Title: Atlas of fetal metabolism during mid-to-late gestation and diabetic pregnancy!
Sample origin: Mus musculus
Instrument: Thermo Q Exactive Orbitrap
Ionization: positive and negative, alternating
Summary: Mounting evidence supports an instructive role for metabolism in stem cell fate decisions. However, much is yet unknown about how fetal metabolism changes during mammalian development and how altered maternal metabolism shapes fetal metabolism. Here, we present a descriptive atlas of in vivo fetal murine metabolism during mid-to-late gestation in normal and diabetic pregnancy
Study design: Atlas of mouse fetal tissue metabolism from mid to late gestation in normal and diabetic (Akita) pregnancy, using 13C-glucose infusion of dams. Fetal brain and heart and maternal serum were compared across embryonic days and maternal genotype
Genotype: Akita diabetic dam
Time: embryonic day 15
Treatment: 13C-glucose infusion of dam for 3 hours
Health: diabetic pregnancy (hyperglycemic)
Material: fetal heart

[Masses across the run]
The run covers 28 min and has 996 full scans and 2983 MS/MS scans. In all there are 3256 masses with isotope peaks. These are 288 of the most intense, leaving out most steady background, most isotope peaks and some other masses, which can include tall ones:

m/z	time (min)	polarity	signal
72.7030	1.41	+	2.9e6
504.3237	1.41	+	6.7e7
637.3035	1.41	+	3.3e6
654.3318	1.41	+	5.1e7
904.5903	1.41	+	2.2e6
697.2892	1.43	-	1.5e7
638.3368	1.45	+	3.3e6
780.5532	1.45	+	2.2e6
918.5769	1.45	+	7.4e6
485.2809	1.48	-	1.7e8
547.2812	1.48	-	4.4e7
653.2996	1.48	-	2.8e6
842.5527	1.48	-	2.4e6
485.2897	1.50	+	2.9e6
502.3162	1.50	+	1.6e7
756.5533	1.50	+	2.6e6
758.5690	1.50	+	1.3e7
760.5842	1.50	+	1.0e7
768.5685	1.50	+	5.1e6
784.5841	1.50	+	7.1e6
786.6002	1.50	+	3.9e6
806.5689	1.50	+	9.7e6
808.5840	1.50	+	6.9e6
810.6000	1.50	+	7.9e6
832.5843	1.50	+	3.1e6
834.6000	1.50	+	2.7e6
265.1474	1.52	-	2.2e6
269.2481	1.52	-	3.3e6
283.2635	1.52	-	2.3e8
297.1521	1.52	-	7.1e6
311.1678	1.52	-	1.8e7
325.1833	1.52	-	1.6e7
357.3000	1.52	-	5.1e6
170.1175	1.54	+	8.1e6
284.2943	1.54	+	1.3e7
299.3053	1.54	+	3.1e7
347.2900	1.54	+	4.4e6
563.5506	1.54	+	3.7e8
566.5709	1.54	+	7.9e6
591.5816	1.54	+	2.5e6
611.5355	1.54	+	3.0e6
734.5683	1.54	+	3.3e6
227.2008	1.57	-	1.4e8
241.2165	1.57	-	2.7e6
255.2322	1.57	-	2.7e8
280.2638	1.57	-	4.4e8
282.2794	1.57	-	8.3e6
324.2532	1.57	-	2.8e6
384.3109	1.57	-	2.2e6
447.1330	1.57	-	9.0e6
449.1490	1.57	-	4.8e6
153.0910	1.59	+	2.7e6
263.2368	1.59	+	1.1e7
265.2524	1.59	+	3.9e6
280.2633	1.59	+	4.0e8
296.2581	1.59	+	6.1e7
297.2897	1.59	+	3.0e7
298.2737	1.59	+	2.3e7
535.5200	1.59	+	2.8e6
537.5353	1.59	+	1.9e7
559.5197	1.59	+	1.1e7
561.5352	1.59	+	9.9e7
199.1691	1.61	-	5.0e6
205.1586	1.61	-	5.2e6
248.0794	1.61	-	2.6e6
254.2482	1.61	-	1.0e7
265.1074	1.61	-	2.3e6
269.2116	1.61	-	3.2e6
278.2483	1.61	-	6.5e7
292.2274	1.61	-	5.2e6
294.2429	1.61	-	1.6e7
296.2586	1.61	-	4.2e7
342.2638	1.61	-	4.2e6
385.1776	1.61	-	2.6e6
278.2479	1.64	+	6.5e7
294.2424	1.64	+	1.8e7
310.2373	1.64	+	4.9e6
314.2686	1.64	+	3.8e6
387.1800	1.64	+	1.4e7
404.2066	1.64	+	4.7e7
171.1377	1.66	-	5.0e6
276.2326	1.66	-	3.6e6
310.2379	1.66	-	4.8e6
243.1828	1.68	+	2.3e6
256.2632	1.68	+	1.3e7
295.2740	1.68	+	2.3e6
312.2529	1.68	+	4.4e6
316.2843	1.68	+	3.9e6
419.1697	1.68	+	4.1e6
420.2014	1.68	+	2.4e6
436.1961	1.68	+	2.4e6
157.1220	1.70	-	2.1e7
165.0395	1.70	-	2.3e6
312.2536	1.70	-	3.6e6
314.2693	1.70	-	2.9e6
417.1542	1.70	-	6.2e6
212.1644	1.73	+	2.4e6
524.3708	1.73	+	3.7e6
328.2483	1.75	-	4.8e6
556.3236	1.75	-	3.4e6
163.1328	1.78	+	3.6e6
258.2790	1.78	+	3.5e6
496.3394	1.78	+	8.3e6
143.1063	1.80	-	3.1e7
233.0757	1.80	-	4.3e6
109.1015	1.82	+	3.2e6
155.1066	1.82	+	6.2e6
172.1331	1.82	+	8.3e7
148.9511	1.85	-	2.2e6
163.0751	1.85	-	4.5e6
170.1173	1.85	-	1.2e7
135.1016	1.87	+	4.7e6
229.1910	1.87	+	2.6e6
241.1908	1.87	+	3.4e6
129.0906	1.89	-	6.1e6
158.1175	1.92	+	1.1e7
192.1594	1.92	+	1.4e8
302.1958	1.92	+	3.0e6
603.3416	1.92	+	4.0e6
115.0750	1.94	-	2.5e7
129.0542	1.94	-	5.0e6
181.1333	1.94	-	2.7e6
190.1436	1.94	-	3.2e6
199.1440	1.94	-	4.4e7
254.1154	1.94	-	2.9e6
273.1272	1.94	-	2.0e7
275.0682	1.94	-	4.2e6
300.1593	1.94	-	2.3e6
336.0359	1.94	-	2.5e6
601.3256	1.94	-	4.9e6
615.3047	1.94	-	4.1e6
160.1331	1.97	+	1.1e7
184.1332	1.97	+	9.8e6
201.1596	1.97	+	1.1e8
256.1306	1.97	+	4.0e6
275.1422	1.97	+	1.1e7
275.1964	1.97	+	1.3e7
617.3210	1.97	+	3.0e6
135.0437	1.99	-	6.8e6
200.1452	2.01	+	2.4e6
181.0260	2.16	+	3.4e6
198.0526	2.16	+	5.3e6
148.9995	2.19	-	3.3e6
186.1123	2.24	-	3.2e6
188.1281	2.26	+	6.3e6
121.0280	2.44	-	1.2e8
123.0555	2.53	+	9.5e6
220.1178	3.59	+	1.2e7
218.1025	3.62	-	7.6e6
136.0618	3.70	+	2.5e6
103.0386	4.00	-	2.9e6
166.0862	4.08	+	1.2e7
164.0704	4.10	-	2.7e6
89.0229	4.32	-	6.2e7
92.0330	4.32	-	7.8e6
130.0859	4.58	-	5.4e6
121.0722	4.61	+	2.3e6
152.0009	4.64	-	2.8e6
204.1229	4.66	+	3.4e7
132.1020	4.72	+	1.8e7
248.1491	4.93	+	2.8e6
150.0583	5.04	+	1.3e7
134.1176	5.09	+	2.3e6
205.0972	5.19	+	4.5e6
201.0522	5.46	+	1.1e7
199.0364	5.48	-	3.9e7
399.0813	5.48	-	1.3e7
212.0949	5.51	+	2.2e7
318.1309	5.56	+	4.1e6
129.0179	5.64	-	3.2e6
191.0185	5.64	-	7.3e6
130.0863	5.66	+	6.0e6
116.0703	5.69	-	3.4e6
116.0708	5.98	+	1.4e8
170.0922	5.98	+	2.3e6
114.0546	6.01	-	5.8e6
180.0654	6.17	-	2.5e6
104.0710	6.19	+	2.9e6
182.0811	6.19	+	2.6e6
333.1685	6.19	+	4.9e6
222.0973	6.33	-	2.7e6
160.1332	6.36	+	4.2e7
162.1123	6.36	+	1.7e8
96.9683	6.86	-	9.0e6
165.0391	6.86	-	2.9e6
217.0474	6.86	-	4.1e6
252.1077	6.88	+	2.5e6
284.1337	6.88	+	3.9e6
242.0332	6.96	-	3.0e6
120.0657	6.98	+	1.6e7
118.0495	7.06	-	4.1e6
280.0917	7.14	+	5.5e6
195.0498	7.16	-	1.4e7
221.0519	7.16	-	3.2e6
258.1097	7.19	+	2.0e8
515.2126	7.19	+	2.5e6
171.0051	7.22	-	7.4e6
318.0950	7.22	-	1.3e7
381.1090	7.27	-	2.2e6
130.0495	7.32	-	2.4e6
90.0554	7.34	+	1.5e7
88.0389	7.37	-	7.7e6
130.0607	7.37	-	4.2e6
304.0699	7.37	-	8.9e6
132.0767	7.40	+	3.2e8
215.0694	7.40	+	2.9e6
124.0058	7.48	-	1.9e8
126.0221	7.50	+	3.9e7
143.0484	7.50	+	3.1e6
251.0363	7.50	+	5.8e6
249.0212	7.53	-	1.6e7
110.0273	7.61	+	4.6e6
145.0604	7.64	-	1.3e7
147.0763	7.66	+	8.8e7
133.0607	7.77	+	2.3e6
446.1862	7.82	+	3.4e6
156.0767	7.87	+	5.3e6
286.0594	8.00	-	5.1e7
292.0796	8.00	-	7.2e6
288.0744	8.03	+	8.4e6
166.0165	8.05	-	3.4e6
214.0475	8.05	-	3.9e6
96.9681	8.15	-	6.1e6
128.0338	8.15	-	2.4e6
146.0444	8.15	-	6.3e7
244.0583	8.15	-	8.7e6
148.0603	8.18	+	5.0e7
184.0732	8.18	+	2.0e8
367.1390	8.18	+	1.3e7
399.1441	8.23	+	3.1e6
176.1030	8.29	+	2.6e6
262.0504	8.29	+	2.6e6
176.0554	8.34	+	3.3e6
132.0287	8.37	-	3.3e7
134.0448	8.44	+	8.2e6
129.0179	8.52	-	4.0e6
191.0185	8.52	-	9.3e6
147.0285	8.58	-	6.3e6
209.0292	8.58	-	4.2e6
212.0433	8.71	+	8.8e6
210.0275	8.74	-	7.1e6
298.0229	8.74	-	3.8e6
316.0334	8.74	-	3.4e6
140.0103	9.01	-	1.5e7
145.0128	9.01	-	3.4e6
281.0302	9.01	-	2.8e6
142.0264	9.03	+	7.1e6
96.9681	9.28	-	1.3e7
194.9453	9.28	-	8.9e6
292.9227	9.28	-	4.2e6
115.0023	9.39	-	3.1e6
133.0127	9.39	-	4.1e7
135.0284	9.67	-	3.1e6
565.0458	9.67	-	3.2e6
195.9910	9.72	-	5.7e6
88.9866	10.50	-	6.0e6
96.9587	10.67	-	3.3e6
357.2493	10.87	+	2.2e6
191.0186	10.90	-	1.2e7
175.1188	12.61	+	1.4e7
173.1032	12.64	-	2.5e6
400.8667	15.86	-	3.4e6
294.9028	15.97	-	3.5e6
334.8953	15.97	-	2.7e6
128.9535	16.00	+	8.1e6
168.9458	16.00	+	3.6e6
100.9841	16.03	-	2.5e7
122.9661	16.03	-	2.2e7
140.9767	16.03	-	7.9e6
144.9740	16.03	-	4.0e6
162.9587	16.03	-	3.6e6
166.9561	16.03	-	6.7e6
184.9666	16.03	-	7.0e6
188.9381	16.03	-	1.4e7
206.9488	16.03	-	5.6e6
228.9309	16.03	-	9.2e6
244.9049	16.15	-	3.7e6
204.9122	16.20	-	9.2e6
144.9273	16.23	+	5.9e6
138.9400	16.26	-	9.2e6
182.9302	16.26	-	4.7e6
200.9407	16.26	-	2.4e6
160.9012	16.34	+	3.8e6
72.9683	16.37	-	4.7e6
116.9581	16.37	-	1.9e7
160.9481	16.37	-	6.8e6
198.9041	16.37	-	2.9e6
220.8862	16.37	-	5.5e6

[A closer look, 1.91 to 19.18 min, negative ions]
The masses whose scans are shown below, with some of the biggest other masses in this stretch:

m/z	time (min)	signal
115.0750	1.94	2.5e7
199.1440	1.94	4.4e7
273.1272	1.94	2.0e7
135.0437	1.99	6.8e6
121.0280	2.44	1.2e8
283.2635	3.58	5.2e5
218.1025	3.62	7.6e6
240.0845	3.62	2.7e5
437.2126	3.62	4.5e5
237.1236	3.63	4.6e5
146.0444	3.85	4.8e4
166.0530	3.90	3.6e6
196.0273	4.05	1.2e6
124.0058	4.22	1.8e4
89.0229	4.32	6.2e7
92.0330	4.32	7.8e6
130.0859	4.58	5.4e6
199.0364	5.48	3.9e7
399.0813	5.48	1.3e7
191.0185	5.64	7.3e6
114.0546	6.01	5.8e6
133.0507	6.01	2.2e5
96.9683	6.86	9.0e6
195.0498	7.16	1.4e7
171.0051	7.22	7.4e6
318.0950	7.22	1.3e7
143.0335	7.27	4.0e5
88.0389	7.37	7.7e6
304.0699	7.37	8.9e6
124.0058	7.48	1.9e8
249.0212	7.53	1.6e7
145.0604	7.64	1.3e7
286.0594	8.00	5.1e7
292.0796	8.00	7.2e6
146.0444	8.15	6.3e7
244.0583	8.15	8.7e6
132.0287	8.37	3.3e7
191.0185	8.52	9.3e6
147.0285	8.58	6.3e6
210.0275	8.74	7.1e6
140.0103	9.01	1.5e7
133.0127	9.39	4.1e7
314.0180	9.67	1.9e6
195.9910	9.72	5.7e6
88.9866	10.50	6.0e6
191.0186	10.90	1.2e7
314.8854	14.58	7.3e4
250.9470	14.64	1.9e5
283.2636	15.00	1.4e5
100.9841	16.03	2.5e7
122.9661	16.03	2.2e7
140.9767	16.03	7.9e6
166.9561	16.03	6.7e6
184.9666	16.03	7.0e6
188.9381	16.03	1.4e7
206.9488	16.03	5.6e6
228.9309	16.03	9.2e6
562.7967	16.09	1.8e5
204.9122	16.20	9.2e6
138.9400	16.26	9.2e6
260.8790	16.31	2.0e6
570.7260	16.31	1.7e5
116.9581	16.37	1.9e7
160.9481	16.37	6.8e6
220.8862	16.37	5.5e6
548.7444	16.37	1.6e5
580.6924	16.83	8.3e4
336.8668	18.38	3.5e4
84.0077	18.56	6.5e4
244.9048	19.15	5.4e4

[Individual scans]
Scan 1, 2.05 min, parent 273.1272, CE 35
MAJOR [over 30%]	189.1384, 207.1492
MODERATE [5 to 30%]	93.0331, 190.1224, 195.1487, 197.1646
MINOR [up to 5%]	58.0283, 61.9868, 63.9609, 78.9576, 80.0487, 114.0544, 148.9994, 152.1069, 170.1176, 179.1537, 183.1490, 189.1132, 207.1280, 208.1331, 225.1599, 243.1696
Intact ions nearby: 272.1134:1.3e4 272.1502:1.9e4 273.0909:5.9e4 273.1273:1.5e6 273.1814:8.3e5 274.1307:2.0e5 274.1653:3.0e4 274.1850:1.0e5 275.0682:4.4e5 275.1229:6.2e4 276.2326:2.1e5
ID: Ranked ion formulas (unconfirmed): C12H21N2O3S- 0.19.

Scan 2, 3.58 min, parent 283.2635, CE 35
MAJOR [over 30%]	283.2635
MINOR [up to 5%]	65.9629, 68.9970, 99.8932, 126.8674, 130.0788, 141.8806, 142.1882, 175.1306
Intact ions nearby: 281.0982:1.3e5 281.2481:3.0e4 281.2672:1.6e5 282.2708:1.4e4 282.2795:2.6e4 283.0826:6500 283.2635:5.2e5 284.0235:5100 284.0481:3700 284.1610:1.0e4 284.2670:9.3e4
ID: Best ion formula, uncertain: C18H35O2-.

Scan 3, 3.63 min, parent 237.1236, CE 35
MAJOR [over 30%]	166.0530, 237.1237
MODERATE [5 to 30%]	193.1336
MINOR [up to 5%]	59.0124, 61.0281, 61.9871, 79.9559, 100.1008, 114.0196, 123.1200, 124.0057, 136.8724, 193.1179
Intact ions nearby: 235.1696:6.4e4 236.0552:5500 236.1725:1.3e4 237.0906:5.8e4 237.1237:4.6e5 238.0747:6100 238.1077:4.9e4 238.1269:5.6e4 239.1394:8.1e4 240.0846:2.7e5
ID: Best ion formula, uncertain: C12H17N2O3-. A better scan would help confirm this.

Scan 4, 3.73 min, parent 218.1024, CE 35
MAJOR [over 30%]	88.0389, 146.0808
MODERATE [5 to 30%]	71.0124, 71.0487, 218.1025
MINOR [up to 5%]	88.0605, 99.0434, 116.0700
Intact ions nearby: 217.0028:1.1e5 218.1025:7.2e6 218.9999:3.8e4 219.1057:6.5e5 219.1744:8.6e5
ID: Ion formula C9H16NO5-; adduct and structure open.

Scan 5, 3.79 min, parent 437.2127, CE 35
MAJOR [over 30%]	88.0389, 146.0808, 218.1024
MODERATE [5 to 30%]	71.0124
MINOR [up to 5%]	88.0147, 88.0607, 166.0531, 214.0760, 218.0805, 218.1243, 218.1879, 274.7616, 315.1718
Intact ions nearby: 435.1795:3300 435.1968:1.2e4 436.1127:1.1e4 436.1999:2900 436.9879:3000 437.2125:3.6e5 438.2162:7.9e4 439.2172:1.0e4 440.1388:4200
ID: Appears at about the same time as scan 4, and together they fit one molecule, C9H17NO5, as [M-H]- there and [2M-H]- here. The ion is then C18H33N2O10-.

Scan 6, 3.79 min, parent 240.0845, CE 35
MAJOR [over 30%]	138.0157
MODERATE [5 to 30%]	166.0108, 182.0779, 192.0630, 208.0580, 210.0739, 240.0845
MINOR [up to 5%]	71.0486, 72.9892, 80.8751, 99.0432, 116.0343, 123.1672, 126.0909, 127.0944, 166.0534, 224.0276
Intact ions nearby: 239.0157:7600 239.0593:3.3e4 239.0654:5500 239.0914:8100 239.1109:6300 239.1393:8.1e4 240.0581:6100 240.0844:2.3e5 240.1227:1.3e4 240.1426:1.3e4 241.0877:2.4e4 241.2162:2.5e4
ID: Appears at about the same time as scan 4, and the two masses fit one molecule, C9H17NO5, as [M-H]- there and [M+Na-2H]- here. So this ion is probably C9H15NNaO5-.

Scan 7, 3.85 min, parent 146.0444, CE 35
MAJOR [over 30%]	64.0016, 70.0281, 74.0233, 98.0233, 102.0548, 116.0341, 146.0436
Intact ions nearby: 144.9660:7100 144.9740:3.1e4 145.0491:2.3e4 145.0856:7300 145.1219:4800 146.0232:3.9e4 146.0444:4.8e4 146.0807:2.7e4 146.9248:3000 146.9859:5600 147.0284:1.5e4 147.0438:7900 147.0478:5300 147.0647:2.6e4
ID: Ion formula C5H8NO4-; adduct and structure open. A better scan would help confirm this. The spectrum may be mixed.

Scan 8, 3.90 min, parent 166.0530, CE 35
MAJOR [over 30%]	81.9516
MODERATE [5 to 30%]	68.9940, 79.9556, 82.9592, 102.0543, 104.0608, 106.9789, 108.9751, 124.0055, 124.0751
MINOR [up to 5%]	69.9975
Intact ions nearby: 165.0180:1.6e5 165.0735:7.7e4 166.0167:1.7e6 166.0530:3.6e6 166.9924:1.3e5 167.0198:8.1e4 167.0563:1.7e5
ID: Reads as inorganic or metal-containing ion.

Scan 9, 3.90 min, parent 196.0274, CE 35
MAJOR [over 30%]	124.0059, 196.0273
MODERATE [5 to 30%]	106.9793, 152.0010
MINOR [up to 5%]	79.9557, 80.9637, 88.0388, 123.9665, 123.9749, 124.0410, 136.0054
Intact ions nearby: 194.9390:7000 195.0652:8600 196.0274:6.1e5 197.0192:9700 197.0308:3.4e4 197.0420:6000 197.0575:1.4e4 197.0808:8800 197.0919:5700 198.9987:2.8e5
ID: Likely formula C5H11NO5S ([M-H]-, ion C5H10NO5S-).

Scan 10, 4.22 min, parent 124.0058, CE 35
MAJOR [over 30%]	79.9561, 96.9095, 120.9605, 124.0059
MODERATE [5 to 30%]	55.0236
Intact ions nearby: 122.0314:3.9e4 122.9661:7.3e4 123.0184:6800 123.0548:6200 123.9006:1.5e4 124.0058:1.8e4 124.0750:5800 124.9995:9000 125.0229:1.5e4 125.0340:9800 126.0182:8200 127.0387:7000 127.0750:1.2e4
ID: Reads as inorganic or metal-containing ion. The spectrum may be mixed.

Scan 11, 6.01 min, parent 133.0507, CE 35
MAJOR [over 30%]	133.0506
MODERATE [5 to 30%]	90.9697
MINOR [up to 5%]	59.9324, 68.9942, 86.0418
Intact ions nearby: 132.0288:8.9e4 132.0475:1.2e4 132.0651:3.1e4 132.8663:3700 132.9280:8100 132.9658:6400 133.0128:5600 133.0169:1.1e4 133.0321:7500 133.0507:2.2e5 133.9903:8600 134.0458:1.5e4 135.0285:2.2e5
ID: Best ion formula, uncertain: C5H9O4-.

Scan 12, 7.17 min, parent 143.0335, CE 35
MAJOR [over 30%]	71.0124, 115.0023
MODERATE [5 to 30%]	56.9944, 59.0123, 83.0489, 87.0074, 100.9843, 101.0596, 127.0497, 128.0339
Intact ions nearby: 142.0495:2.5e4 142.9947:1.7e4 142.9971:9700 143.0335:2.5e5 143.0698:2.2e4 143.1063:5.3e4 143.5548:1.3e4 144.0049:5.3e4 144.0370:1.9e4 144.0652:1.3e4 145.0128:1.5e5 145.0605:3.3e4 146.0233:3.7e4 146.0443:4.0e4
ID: The ion at 71.0124 would be the monomer if this is a proton-bound dimer. Precursor loses C2H4 to 115.0023. Ranked ion formulas (unconfirmed): C4H6F3O2- 0.99. Top candidate: [M-H]- of C4H7F3O2. Under C4H6F3O2-: fragments: 115.0023 C2H2F3O2-, 87.0074 CH2F3O-, 71.0124 CH2F3-.

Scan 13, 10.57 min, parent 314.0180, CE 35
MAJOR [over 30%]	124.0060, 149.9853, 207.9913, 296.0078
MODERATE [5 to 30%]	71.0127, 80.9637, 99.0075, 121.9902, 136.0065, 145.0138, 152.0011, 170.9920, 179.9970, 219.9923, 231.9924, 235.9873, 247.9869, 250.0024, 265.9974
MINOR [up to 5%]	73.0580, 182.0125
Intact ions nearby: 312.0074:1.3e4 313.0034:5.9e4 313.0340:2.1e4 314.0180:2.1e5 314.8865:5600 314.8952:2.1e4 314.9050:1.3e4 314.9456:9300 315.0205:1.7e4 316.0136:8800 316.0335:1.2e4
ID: Precursor loses H2O to 296.0078. Ranked ion formulas (unconfirmed): C11H9ClN3O6- 0.29.

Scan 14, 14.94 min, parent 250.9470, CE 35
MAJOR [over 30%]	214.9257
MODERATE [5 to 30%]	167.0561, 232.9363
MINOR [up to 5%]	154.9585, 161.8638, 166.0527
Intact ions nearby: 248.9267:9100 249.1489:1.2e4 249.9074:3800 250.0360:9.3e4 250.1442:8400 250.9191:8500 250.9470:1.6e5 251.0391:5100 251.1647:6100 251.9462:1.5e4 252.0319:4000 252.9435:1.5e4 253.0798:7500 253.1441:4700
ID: Reads as inorganic or metal-containing ion.

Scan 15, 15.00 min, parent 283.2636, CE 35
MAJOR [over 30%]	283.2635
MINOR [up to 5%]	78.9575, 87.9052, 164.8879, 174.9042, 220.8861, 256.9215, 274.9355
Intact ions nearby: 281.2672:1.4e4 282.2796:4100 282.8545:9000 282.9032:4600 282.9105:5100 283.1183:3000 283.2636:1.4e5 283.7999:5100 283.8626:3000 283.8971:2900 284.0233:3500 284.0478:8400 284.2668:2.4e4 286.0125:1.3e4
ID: Ion formula C18H35O2-; adduct and structure open.

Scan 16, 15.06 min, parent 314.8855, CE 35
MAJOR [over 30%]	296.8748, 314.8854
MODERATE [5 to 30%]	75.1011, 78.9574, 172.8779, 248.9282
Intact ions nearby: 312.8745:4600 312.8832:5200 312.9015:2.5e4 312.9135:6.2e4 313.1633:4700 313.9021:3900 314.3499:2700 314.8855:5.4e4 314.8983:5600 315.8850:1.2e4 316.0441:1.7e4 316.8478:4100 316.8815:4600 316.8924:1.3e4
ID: Reads as inorganic or metal-containing ion.

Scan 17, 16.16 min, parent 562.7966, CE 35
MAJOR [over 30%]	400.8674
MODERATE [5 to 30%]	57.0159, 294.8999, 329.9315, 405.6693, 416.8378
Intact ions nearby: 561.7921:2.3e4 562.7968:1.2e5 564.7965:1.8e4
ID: Reads as inorganic or metal-containing ion.

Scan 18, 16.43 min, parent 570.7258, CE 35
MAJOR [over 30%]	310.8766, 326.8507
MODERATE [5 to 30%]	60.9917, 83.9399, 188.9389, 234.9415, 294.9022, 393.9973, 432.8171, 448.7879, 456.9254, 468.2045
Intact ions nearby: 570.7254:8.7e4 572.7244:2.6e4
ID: Reads as inorganic or metal-containing ion.

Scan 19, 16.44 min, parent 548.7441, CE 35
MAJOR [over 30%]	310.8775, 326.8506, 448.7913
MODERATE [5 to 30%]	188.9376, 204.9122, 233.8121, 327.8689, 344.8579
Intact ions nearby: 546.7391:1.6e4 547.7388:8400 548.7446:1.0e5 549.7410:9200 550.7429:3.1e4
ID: Reads as inorganic or metal-containing ion.

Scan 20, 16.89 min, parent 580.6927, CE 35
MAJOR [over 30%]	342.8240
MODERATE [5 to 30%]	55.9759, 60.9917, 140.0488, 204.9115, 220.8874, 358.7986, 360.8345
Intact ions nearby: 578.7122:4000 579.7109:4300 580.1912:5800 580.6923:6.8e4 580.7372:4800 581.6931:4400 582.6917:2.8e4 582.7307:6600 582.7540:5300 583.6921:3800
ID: Reads as inorganic or metal-containing ion.

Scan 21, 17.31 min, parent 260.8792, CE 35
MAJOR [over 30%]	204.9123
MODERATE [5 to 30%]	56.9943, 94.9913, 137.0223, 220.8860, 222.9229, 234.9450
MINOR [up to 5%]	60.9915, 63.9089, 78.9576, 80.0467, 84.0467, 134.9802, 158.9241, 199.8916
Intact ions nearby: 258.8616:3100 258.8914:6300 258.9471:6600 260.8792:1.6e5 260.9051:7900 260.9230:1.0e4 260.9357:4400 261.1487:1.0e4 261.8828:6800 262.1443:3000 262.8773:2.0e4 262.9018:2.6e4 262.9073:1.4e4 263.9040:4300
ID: Reads as inorganic or metal-containing ion.

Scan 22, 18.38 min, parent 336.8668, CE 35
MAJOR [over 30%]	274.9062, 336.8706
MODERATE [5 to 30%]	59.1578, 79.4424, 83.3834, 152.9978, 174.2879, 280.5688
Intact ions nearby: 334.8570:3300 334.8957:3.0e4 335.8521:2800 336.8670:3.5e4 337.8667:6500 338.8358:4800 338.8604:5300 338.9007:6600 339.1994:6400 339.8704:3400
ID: Reads as inorganic or metal-containing ion. A better scan would help confirm this.

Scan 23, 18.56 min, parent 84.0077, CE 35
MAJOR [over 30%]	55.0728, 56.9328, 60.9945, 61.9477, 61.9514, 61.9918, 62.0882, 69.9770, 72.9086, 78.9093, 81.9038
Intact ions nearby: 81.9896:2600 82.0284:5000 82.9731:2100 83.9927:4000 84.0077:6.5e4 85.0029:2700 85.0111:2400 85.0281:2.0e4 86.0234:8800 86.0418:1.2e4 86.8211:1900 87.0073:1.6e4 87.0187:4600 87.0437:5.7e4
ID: Reads as inorganic or metal-containing ion.

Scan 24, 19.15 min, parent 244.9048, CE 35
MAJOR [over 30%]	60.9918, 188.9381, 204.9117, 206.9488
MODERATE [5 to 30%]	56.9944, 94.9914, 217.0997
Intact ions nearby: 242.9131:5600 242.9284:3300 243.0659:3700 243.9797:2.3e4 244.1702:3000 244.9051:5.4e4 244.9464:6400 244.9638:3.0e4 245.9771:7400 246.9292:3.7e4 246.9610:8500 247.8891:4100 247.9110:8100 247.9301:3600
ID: Reads as inorganic or metal-containing ion.

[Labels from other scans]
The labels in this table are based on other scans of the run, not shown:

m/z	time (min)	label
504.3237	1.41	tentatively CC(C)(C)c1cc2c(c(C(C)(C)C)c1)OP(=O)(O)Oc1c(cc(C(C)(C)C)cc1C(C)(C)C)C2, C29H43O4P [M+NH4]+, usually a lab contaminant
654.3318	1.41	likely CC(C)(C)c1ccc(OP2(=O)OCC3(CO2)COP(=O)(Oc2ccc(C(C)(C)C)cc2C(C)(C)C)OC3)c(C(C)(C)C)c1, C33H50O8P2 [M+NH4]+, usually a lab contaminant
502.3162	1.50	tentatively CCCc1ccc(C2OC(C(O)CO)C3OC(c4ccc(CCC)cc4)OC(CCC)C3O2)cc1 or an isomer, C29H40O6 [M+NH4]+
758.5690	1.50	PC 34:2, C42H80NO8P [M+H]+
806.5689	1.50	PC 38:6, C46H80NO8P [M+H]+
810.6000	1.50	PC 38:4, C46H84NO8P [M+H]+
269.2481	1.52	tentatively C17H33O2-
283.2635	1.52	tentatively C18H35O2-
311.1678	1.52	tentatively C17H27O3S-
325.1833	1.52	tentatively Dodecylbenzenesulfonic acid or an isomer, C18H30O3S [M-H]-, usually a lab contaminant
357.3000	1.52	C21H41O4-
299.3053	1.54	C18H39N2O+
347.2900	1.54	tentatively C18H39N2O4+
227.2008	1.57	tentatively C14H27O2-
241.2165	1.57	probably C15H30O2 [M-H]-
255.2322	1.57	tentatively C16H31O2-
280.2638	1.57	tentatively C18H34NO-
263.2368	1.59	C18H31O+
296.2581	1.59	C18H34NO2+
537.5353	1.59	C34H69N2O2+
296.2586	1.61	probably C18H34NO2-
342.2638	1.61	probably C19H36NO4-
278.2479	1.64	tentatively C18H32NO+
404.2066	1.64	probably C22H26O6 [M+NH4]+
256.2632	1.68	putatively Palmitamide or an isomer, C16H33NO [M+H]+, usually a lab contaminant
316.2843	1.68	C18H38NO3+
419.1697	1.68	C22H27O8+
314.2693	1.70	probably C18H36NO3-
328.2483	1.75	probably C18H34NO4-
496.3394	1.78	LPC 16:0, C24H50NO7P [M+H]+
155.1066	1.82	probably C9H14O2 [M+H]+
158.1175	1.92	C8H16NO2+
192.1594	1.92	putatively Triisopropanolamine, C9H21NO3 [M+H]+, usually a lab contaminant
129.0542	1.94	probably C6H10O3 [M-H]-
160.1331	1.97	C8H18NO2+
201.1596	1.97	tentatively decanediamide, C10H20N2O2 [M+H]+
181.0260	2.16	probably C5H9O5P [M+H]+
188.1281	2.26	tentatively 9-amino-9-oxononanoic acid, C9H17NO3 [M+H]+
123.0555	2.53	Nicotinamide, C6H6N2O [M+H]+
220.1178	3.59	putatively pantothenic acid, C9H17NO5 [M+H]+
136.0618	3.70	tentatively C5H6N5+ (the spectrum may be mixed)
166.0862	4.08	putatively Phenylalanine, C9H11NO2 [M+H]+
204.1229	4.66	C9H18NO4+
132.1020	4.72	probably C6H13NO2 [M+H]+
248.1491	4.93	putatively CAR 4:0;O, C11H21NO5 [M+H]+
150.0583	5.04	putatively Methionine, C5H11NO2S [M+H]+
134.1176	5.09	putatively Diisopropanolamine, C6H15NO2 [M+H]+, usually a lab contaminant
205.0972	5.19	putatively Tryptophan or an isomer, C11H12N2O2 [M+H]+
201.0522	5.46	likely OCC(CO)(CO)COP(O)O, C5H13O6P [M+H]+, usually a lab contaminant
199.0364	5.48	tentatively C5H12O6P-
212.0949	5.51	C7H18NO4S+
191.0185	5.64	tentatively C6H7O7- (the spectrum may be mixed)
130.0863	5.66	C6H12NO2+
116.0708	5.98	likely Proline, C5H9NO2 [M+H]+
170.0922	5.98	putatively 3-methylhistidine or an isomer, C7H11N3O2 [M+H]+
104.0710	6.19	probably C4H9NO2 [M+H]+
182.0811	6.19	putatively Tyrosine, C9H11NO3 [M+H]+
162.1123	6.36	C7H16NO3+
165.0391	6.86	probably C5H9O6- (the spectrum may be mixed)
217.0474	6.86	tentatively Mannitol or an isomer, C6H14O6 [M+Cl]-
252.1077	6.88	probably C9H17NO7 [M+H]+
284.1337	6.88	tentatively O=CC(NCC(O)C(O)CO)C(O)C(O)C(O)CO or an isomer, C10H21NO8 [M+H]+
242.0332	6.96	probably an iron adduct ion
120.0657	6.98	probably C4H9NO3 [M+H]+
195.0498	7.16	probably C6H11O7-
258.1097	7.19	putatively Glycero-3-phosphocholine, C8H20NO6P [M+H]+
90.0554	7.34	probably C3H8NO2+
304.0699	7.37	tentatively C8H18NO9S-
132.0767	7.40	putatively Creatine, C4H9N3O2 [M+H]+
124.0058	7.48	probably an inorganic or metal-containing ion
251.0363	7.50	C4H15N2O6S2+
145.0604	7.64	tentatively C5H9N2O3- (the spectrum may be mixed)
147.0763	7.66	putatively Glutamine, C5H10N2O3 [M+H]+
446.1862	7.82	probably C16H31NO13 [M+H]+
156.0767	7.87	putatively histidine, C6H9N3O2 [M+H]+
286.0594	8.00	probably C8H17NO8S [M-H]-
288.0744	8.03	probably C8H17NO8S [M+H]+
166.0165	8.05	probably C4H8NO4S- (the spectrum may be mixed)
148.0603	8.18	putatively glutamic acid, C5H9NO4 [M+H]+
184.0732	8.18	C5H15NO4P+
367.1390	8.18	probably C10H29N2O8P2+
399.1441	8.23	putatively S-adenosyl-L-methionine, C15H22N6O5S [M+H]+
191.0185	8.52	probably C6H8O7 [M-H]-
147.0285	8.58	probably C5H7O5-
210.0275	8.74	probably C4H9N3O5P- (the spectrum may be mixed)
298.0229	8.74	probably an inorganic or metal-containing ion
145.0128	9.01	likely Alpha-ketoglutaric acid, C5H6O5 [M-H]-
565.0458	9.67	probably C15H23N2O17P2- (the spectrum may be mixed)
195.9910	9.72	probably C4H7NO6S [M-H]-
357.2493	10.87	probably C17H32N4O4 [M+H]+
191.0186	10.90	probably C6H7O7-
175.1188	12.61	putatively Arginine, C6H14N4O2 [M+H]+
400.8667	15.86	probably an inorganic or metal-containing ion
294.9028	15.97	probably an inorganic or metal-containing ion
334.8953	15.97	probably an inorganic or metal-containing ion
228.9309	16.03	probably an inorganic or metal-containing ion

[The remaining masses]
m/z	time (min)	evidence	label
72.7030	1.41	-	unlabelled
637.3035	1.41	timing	probably [M+H]+ of the molecule that gives 654.3318 (C33H50O8P2), usually a lab contaminant
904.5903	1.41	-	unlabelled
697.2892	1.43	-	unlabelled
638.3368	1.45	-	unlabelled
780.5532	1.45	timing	probably [M+Na]+ of the molecule that gives 758.5690 (PC 34:2)
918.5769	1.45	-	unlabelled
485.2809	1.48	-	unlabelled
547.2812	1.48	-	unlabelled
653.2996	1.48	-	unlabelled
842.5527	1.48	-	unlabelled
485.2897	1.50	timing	probably [M+H]+ of the molecule that gives 502.3162 (C29H40O6)
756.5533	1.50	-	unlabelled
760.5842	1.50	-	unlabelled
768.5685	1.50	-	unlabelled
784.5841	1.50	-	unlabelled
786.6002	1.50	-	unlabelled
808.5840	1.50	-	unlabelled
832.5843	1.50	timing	probably [M+Na]+ of the molecule that gives 810.6000 (PC 38:4)
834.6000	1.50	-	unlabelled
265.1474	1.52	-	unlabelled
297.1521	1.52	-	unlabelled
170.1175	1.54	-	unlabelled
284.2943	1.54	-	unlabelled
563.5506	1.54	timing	probably [2M+H]+ of the molecule that gives 299.3053 (C18H35NO)
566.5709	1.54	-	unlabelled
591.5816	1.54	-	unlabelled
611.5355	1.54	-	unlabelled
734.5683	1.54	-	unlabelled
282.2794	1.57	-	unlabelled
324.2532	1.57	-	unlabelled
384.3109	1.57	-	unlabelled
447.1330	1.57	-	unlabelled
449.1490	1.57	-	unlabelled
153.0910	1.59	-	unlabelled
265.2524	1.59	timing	probably [M+H-NH3]+ of the molecule that gives 299.3053 (C18H35NO)
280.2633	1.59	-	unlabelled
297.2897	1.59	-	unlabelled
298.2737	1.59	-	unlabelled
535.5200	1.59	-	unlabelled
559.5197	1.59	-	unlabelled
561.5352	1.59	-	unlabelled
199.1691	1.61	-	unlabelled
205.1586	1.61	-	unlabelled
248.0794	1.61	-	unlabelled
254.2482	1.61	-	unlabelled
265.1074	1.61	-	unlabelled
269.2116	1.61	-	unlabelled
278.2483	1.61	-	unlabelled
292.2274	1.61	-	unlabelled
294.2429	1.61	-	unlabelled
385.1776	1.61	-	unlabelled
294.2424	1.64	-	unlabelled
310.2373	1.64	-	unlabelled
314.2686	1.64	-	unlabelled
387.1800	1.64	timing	probably [M+H]+ of the molecule that gives 404.2066 (C22H26O6)
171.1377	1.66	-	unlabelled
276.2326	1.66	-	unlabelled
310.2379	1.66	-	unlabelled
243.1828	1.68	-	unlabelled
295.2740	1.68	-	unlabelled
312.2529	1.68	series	likely a PEG-type polymer or detergent, in a series with steps of C2H4O
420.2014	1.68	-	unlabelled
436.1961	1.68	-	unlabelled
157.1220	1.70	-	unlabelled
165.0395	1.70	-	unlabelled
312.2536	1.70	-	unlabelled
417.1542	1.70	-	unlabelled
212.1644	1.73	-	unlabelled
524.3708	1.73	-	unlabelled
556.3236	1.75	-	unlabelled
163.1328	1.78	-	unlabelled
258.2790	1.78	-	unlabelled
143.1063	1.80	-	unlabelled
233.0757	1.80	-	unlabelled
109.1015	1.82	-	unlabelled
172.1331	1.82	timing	probably [M+NH4]+ of the molecule that gives 155.1066 (C9H14O2)
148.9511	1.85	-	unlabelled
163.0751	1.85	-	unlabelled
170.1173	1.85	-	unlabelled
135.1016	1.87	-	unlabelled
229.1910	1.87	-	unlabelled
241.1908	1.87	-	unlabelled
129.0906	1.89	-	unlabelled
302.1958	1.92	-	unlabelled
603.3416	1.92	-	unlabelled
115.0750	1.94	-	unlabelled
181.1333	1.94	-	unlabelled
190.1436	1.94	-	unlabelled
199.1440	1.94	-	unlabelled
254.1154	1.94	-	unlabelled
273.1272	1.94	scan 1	unlabelled
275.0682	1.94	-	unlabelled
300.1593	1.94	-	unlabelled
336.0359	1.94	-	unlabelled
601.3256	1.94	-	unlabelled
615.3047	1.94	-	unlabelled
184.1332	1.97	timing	probably [M+H-NH3]+ of the molecule that gives 201.1596 (tentatively decanediamide)
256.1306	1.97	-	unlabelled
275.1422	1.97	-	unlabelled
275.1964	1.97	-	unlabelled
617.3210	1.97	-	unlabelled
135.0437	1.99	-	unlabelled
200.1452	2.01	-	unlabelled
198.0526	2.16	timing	probably [M+NH4]+ of the molecule that gives 181.0260 (C5H9O5P)
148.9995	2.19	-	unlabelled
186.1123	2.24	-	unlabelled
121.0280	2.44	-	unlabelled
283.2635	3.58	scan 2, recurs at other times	tentatively C18H35O2- (perhaps background, or a peak's tail)
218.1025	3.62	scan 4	probably C9H16NO5-, which with 240.0845 and 437.2126 fits [M-H]- of C9H17NO5
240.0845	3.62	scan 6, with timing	probably [M+Na-2H]- of the molecule that gives 218.1025 (C9H17NO5)
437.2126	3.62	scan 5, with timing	probably [2M-H]- of the molecule that gives 218.1025 (C9H17NO5)
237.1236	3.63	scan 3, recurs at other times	tentatively C12H17N2O3- (perhaps background, or a peak's tail)
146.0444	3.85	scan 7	probably C5H8NO4- (the spectrum may be mixed)
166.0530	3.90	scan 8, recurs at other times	probably an inorganic or metal-containing ion (perhaps background, or a peak's tail)
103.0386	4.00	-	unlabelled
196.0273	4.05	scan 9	probably C5H11NO5S [M-H]-
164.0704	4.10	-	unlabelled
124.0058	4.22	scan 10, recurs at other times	probably an inorganic or metal-containing ion (perhaps background, or a peak's tail)
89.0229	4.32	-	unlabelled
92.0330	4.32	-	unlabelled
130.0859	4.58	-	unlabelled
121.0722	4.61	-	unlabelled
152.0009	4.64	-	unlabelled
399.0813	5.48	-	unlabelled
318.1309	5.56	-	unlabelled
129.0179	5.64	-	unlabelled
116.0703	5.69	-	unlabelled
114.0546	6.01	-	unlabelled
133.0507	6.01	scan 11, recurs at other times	tentatively C5H9O4- (perhaps background, or a peak's tail)
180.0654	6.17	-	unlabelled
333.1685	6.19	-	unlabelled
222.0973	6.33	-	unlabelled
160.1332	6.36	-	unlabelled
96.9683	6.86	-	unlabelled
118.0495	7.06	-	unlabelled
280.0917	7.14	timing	probably [M+Na]+ of the molecule that gives 258.1097 (putatively Glycero-3-phosphocholine)
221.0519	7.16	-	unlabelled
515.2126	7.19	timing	probably [2M+H]+ of the molecule that gives 258.1097 (putatively Glycero-3-phosphocholine)
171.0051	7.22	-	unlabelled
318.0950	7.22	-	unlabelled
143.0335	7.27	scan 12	unlabelled
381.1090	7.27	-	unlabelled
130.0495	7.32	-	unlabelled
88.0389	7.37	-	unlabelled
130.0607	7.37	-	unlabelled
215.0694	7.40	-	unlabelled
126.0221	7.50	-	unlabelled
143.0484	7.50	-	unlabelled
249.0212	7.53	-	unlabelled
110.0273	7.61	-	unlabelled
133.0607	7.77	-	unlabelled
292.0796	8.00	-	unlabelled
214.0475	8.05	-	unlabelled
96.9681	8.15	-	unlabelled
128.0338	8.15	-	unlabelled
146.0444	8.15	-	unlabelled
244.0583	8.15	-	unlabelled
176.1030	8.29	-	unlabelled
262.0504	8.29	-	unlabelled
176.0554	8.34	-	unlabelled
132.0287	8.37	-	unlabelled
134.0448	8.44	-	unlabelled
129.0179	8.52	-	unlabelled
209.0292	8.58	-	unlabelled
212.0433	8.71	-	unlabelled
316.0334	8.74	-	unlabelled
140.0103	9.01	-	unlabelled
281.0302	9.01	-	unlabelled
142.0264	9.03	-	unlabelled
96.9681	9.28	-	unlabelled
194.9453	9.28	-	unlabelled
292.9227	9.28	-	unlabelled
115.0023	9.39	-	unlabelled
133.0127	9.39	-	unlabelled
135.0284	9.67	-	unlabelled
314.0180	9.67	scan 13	unlabelled
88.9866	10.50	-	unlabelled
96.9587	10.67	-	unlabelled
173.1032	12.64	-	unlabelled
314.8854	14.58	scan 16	probably an inorganic or metal-containing ion
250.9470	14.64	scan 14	probably an inorganic or metal-containing ion
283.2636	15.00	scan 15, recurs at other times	probably C18H35O2- (perhaps background, or a peak's tail)
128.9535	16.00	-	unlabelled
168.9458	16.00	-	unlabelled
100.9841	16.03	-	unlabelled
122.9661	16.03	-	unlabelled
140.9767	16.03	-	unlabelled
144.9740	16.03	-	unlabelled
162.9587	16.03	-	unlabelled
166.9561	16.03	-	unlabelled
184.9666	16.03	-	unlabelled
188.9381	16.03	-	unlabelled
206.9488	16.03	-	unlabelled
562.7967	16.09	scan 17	probably an inorganic or metal-containing ion
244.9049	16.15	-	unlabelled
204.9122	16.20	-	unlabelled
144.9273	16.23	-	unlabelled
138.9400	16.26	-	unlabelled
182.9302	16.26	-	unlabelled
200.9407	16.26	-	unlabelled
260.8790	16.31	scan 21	probably an inorganic or metal-containing ion
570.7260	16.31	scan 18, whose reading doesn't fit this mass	unlabelled
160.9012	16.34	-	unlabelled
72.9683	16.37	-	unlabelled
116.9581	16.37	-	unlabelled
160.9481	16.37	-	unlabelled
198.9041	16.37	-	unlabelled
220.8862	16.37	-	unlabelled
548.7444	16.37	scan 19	probably an inorganic or metal-containing ion
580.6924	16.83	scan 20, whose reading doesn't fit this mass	unlabelled
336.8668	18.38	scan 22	probably an inorganic or metal-containing ion
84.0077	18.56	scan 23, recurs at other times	probably an inorganic or metal-containing ion (perhaps background, or a peak's tail)
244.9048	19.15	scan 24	probably an inorganic or metal-containing ion

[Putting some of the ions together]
- At 1.41 min, 2 masses probably come from one molecule, likely CC(C)(C)c1ccc(OP2(=O)OCC3(CO2)COP(=O)(Oc2ccc(C(C)(C)C)cc2C(C)(C)C)OC3)c(C(C)(C)C)c1 (C33H50O8P2), usually a lab contaminant: 654.3318 [M+NH4]+ and 637.3035 [M+H]+.
- At 1.50 min, 2 masses probably come from one molecule, PC 34:2 (C42H80NO8P): 758.5690 [M+H]+ and 780.5532 [M+Na]+.
- At 1.50 min, 2 masses probably come from one molecule, PC 38:4 (C46H84NO8P): 810.6000 [M+H]+ and 832.5843 [M+Na]+.
- At 1.50 min, 2 masses probably come from one molecule, tentatively CCCc1ccc(C2OC(C(O)CO)C3OC(c4ccc(CCC)cc4)OC(CCC)C3O2)cc1 or an isomer (C29H40O6): 502.3162 [M+NH4]+ and 485.2897 [M+H]+.
- At 1.54 min, 3 masses probably come from one molecule, C18H35NO: 299.3053 [M+NH4]+, 563.5506 [2M+H]+ and 265.2524 [M+H-NH3]+.
- At 1.64 min, 2 masses probably come from one molecule, C22H26O6: 404.2066 [M+NH4]+ and 387.1800 [M+H]+.
- At 1.82 min, 2 masses probably come from one molecule, C9H14O2: 155.1066 [M+H]+ and 172.1331 [M+NH4]+.
- At 1.97 min, 2 masses probably come from one molecule, tentatively decanediamide (C10H20N2O2): 201.1596 [M+H]+ and 184.1332 [M+H-NH3]+.
- At 2.16 min, 2 masses probably come from one molecule, C5H9O5P: 181.0260 [M+H]+ and 198.0526 [M+NH4]+.
- At 3.62 min, 3 masses probably come from one molecule, C9H17NO5: 218.1025 [M-H]-, 240.0845 [M+Na-2H]- and 437.2126 [2M-H]-.
- At 7.19 min, 3 masses probably come from one molecule, putatively Glycero-3-phosphocholine (C8H20NO6P): 258.1097 [M+H]+, 280.0917 [M+Na]+ and 515.2126 [2M+H]+.